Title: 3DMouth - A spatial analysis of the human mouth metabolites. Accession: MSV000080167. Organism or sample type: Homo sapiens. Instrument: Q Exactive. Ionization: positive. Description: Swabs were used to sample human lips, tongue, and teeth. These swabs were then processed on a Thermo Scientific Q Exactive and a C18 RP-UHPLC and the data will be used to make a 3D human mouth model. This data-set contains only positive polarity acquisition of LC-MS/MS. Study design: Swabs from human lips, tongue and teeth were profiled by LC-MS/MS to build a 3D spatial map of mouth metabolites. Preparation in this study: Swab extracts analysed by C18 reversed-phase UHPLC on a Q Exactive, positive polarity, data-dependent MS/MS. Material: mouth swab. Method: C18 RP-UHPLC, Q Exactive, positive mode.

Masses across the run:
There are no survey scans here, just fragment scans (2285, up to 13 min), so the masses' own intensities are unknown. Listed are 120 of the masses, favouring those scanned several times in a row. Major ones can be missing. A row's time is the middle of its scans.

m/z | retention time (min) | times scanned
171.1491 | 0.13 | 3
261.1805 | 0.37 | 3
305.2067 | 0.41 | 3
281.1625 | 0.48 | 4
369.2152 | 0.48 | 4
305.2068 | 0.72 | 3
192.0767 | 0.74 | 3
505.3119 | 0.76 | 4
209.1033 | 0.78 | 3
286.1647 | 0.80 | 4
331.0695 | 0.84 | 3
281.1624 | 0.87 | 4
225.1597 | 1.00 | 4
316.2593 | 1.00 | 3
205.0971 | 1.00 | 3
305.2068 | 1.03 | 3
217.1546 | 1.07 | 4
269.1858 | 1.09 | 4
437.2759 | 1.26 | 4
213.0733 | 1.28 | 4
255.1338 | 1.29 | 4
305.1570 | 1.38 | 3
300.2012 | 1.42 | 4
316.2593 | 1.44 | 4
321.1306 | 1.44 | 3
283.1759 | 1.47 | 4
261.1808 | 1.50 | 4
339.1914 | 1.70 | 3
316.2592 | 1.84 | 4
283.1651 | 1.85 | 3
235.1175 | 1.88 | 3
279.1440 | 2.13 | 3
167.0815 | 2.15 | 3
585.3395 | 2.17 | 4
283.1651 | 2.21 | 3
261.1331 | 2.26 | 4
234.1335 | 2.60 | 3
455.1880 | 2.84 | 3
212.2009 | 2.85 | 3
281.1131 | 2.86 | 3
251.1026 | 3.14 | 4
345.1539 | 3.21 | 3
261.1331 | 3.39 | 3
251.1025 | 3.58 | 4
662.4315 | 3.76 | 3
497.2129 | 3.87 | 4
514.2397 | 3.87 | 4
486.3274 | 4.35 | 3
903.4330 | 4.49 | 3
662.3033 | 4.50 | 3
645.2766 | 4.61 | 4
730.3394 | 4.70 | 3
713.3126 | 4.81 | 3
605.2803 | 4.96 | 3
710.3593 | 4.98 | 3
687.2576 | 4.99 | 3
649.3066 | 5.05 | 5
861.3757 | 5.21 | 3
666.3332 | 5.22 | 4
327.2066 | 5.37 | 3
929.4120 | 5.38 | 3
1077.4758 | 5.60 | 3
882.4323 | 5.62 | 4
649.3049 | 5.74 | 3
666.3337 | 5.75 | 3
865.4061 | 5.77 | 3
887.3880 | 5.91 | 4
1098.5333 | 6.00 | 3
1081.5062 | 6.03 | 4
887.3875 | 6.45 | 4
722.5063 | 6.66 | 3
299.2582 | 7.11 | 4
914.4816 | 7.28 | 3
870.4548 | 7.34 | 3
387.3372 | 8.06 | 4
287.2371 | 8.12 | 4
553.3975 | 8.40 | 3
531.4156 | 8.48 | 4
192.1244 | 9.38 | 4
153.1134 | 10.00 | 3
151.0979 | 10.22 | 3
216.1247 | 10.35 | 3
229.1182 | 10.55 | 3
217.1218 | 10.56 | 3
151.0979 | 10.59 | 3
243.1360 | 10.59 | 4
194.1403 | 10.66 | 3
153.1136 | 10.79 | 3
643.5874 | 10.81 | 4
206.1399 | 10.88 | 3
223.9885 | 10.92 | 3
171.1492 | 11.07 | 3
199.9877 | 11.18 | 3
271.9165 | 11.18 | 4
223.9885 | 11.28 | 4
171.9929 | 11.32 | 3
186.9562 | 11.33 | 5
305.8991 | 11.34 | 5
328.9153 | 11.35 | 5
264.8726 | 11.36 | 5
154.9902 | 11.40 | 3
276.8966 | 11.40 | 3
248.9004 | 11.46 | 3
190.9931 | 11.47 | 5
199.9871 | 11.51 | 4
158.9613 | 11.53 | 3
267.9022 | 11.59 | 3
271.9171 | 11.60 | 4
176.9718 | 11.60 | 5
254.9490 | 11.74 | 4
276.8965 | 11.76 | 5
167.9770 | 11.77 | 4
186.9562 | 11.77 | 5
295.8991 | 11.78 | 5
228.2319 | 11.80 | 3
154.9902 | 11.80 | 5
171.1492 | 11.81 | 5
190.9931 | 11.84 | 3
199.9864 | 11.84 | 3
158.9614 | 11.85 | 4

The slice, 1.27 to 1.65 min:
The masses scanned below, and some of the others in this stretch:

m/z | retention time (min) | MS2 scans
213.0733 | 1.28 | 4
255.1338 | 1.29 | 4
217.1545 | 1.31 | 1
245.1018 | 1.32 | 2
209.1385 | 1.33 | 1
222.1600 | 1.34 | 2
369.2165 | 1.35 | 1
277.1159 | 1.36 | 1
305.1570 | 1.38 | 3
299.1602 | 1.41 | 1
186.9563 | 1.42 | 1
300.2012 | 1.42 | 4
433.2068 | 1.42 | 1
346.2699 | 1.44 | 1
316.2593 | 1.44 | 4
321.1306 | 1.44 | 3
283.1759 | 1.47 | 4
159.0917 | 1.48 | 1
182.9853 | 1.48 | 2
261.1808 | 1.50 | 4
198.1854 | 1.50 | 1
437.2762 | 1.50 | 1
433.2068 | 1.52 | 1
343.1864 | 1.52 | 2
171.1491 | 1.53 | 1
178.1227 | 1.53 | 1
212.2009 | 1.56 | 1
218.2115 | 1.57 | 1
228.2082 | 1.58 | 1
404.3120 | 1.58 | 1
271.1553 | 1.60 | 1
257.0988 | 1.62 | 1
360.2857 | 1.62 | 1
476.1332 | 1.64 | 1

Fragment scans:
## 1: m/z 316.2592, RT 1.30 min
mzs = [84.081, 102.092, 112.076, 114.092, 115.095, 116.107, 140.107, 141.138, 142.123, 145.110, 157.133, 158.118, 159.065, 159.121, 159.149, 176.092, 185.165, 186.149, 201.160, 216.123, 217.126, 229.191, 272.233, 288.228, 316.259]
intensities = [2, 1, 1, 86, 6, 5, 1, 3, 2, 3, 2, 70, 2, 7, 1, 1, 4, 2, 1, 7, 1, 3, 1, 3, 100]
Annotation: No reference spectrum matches. Candidate ion formulas, none certain: C16H34N3O3+, score 0.33.

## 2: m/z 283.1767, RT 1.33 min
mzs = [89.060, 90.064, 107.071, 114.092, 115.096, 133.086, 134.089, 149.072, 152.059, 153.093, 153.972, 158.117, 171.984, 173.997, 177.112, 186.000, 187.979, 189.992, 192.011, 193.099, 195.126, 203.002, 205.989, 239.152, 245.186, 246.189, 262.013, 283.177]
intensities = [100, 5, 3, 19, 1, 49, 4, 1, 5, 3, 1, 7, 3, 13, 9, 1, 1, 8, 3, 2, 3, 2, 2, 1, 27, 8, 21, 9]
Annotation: Tentatively Hexaethylene glycol, OCCOCCOCCOCCOCCOCCO or a related isomer (C12H26O7, [M+H]+).
Possible structures for C12H26O7 [M+H]+ (probability): Hexaethylene glycol, OCCOCCOCCOCCOCCOCCO 41%; not listed 59%
Peaks: 89.060 = C4H9O2+ (C8H18O5 lost); 133.086 = C6H13O3+ (C6H14O4 lost); 177.112 = C8H17O4+ (C4H10O3 lost); 283.177 = precursor

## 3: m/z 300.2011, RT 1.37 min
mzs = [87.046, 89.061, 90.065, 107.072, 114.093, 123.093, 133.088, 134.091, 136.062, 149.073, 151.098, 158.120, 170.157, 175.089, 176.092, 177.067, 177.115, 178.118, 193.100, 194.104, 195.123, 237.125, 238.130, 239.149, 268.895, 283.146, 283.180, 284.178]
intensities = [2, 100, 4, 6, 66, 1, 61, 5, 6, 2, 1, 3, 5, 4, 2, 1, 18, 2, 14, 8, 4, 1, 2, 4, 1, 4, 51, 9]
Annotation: The ion is C12H30NO7+. A better scan would help confirm this. Some main peaks are unassigned, so the spectrum may be mixed.

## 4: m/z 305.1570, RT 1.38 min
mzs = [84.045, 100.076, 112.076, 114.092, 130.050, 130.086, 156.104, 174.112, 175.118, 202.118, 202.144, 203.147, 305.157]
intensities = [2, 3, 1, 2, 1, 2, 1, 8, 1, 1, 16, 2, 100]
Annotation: Best ion formula, uncertain: C12H26NaO7+. A better scan would help confirm this.

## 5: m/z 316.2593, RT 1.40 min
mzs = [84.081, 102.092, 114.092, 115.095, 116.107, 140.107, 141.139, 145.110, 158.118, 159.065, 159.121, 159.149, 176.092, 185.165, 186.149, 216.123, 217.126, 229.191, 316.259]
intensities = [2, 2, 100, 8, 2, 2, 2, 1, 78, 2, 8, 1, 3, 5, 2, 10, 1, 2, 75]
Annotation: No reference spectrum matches. Candidate ion formulas, none certain: C16H34N3O3+, score 0.65. The first would be C16H33N3O3 as [M+H]+. Assuming C16H34N3O3+: assigned ions: 185.165 C10H21N2O+, 158.118 C8H16NO2+, 114.092 C6H12NO+.

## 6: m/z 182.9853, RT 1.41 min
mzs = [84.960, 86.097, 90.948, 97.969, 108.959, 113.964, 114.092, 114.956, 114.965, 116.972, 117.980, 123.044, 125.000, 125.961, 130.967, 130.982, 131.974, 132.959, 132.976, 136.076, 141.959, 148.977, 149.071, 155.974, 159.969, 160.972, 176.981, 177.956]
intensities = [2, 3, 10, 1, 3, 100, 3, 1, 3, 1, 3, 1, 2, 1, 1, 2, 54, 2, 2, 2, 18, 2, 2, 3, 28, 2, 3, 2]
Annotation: Likely inorganic or metal-containing ion.

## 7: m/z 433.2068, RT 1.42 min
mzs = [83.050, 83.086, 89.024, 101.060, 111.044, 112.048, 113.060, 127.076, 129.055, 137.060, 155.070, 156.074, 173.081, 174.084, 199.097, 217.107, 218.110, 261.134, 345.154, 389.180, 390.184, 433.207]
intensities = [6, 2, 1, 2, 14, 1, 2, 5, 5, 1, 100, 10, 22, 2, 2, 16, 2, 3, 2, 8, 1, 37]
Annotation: Tentatively 1,4,7,14,17,20-hexaoxacyclohexacosane-8,13,21,26-tetrone, O=C1CCCCC(=O)OCCOCCOC(=O)CCCCC(=O)OCCOCCO1 (C20H32O10, [M+H]+). Likely class: Carboxylic acids and derivatives.
Possible structures for C20H32O10 [M+H]+ (probability): 1,4,7,14,17,20-hexaoxacyclohexacosane-8,13,21,26-tetrone, O=C1CCCCC(=O)OCCOCCOC(=O)CCCCC(=O)OCCOCCO1 67%; not listed 33%
Peaks: 83.050 = C5H7O+; 111.044 = C6H7O2+; 127.076 = C7H11O2+; 129.055 = C6H9O3+; 173.081 = C8H13O4+; 217.107 = C10H17O5+; 389.180 = C18H29O9+ (C2H4O lost); 433.207 = precursor

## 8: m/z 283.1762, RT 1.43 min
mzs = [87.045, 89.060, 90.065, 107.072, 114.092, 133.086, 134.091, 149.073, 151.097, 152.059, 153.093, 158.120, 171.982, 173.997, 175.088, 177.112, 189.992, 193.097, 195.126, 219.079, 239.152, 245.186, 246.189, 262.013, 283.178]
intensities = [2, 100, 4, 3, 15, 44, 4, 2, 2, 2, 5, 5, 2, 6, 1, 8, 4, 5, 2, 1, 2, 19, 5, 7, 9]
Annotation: Tentatively Hexaethylene glycol, OCCOCCOCCOCCOCCOCCO or a related isomer (C12H26O7, [M+H]+).
Possible structures for C12H26O7 [M+H]+ (probability): Hexaethylene glycol, OCCOCCOCCOCCOCCOCCO 41%; not listed 59%
Peaks: 89.060 = C4H9O2+ (C8H18O5 lost); 133.086 = C6H13O3+ (C6H14O4 lost); 177.112 = C8H17O4+ (C4H10O3 lost); 283.178 = precursor

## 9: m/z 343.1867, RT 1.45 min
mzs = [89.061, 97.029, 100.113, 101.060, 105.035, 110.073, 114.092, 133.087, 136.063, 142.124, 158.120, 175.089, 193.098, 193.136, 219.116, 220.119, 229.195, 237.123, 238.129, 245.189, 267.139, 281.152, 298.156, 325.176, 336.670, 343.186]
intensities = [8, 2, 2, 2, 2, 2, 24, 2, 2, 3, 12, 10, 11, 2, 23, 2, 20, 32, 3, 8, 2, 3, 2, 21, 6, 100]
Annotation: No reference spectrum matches. No formula scored well. Low-mass fragments fit 142.124 C8H16NO+, 133.087 C6H13O3+, 114.092 C6H12NO+, 101.060 C5H9O2+, 100.113 C6H14N+, 97.029 C5H5O2+.

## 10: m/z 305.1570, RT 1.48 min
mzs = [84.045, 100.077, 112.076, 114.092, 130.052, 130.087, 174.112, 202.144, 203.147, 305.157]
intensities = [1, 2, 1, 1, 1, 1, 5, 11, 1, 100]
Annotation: Best ion formula, uncertain: C12H26NaO7+. A better scan would help confirm this.

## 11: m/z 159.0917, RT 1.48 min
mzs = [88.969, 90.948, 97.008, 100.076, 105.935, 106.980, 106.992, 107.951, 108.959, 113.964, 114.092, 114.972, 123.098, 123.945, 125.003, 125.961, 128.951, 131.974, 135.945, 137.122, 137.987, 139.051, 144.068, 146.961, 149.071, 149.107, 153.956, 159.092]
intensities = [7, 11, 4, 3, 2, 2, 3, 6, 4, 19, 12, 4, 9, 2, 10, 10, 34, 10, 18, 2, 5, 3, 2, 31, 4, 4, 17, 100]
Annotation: Best ion formula, uncertain: C10H11N2+. Possibly formed in the source. Some main peaks are unassigned, so the spectrum may be mixed.

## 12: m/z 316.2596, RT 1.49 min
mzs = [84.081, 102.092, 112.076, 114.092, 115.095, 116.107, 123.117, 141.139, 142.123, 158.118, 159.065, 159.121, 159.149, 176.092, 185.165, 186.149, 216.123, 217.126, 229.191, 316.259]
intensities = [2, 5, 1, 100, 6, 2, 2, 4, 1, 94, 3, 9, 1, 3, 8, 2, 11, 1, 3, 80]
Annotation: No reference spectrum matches. Candidate ion formulas, none certain: C16H34N3O3+, score 0.74. The first would be C16H33N3O3 as [M+H]+. Assuming C16H34N3O3+: assigned product ions: 185.165 C10H21N2O+, 158.118 C8H16NO2+, 114.092 C6H12NO+, 102.092 C5H12NO+.

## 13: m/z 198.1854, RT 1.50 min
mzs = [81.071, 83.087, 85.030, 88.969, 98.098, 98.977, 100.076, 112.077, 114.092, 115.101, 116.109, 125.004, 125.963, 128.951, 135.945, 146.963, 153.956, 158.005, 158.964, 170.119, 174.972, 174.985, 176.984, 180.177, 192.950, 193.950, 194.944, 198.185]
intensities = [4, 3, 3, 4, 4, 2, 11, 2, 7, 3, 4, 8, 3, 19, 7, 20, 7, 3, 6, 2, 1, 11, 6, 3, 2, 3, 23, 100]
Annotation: Best ion formula, uncertain: C12H24NO+. A better scan would help confirm this.

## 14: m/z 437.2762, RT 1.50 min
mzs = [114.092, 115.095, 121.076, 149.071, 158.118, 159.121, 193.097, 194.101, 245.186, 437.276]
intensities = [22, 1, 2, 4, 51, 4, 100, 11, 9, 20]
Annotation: Best ion formula, uncertain: C22H37N4O5+.
Peaks: 114.092 = C6H12NO+; 158.118 = C8H16NO2+; 193.097 = C10H13N2O2+; 245.186 = C12H25N2O3+ (C10H12N2O2 lost); 437.276 = precursor

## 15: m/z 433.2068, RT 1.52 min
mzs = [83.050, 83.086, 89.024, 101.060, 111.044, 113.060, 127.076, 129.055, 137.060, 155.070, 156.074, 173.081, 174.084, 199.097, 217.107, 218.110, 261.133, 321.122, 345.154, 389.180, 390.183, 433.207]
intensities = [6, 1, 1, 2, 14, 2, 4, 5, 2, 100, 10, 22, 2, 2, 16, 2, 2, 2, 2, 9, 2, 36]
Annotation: Tentatively 1,4,7,14,17,20-hexaoxacyclohexacosane-8,13,21,26-tetrone, O=C1CCCCC(=O)OCCOCCOC(=O)CCCCC(=O)OCCOCCO1 (C20H32O10, [M+H]+). Likely class: Carboxylic acids and derivatives.
Possible structures for C20H32O10 [M+H]+ (probability): 1,4,7,14,17,20-hexaoxacyclohexacosane-8,13,21,26-tetrone, O=C1CCCCC(=O)OCCOCCOC(=O)CCCCC(=O)OCCOCCO1 67%; not listed 33%
Peaks: 83.050 = C5H7O+; 111.044 = C6H7O2+; 127.076 = C7H11O2+; 129.055 = C6H9O3+; 173.081 = C8H13O4+; 217.107 = C10H17O5+; 389.180 = C18H29O9+ (C2H4O lost); 433.207 = precursor

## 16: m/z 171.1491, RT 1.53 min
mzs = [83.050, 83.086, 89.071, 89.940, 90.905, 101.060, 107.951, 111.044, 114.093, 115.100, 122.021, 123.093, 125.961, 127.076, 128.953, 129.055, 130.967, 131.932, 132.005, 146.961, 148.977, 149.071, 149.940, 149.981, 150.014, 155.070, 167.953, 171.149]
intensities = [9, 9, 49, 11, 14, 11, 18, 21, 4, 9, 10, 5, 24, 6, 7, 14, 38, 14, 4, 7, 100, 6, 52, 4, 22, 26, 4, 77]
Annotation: Best ion formula, uncertain: C9H19N2O+. The call may need more than this one scan. Some main peaks are unassigned, so the spectrum may be mixed.

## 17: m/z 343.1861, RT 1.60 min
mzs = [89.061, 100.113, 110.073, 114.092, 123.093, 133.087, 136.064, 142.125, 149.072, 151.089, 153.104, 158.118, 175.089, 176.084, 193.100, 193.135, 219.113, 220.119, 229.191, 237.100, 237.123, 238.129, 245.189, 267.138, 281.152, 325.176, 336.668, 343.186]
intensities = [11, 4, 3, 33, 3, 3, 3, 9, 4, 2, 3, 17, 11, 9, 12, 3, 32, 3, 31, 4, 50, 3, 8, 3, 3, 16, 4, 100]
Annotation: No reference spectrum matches. Candidate ion formulas, none certain: C16H27N2O6+, score 0.85. The first would be C16H26N2O6 as [M+H]+. Assuming C16H27N2O6+: fragments: 325.176 C16H25N2O5+, 237.123 C12H17N2O3+, 229.191 C12H25N2O2+, 193.135 C11H17N2O+, 158.118 C8H16NO2+, 149.072 C8H9N2O+, 133.087 C6H13O3+, 114.092 C6H12NO+, 100.113 C6H14N+. Mass differences fit H2O to 325.176.

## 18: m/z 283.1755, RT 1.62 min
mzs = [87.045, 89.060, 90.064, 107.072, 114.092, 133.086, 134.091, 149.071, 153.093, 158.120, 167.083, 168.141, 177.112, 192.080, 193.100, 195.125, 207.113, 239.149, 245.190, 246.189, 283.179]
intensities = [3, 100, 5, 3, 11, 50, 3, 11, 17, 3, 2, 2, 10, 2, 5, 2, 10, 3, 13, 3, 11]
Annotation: Tentatively Hexaethylene glycol, OCCOCCOCCOCCOCCOCCO or a related isomer (C12H26O7, [M+H]+). Likely class: Organooxygen compounds. A better scan would help confirm this.
Possible structures for C12H26O7 [M+H]+ (probability): Hexaethylene glycol, OCCOCCOCCOCCOCCOCCO 42%; not listed 58%
Peaks: 89.060 = C4H9O2+ (C8H18O5 lost); 133.086 = C6H13O3+ (C6H14O4 lost); 177.112 = C8H17O4+ (C4H10O3 lost); 283.179 = precursor

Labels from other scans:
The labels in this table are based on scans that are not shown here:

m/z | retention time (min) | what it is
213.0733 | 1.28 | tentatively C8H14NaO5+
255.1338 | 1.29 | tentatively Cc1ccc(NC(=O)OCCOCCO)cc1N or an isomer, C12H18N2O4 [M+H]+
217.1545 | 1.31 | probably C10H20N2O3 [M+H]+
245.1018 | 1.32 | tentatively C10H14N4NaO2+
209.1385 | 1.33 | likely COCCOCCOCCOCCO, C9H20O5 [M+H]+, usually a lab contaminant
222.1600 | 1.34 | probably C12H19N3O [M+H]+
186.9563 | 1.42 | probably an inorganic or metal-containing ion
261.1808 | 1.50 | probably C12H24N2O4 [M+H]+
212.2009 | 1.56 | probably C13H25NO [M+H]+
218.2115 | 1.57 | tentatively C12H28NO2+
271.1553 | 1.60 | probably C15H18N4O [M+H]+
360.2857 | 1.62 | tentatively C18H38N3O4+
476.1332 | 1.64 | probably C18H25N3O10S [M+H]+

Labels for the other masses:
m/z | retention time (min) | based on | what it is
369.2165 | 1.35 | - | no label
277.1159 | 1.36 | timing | probably [M+Na]+ of the molecule that gives 255.1338 (tentatively Cc1ccc(NC(=O)OCCOCCO)cc1N or an isomer)
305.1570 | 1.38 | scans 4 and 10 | tentatively C12H26NaO7+
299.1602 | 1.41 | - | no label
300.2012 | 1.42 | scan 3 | probably C12H30NO7+ (the spectrum may be mixed)
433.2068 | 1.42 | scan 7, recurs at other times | tentatively 1,4,7,14,17,20-hexaoxacyclohexacosane-8,13,21,26-tetrone, C20H32O10 [M+H]+, usually a lab contaminant (perhaps background, or a peak's tail)
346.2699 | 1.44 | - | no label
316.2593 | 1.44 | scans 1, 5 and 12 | no label
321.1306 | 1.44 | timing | probably [M+K]+ of the molecule that gives 283.1759 (tentatively Hexaethylene glycol or an isomer), usually a lab contaminant
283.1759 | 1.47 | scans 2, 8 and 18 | tentatively Hexaethylene glycol or an isomer, C12H26O7 [M+H]+, usually a lab contaminant
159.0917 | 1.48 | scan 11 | tentatively C10H11N2+ (the spectrum may be mixed)
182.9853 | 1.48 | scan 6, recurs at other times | probably an inorganic or metal-containing ion (perhaps background, or a peak's tail)
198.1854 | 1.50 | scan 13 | tentatively C12H24NO+
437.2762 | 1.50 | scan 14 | tentatively C22H37N4O5+
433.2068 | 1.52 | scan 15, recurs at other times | tentatively 1,4,7,14,17,20-hexaoxacyclohexacosane-8,13,21,26-tetrone, C20H32O10 [M+H]+, usually a lab contaminant (perhaps background, or a peak's tail)
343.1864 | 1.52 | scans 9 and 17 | no label
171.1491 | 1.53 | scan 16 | tentatively C9H19N2O+ (the spectrum may be mixed)
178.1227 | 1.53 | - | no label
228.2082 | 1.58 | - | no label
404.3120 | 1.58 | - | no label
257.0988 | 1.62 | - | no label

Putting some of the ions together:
- At 1.29 min, 2 masses probably come from one molecule, tentatively Cc1ccc(NC(=O)OCCOCCO)cc1N or an isomer (C12H18N2O4): 255.1338 [M+H]+ and 277.1159 [M+Na]+.
- At 1.47 min, 2 masses probably come from one molecule, tentatively Hexaethylene glycol or an isomer (C12H26O7), usually a lab contaminant: 283.1759 [M+H]+ and 321.1306 [M+K]+.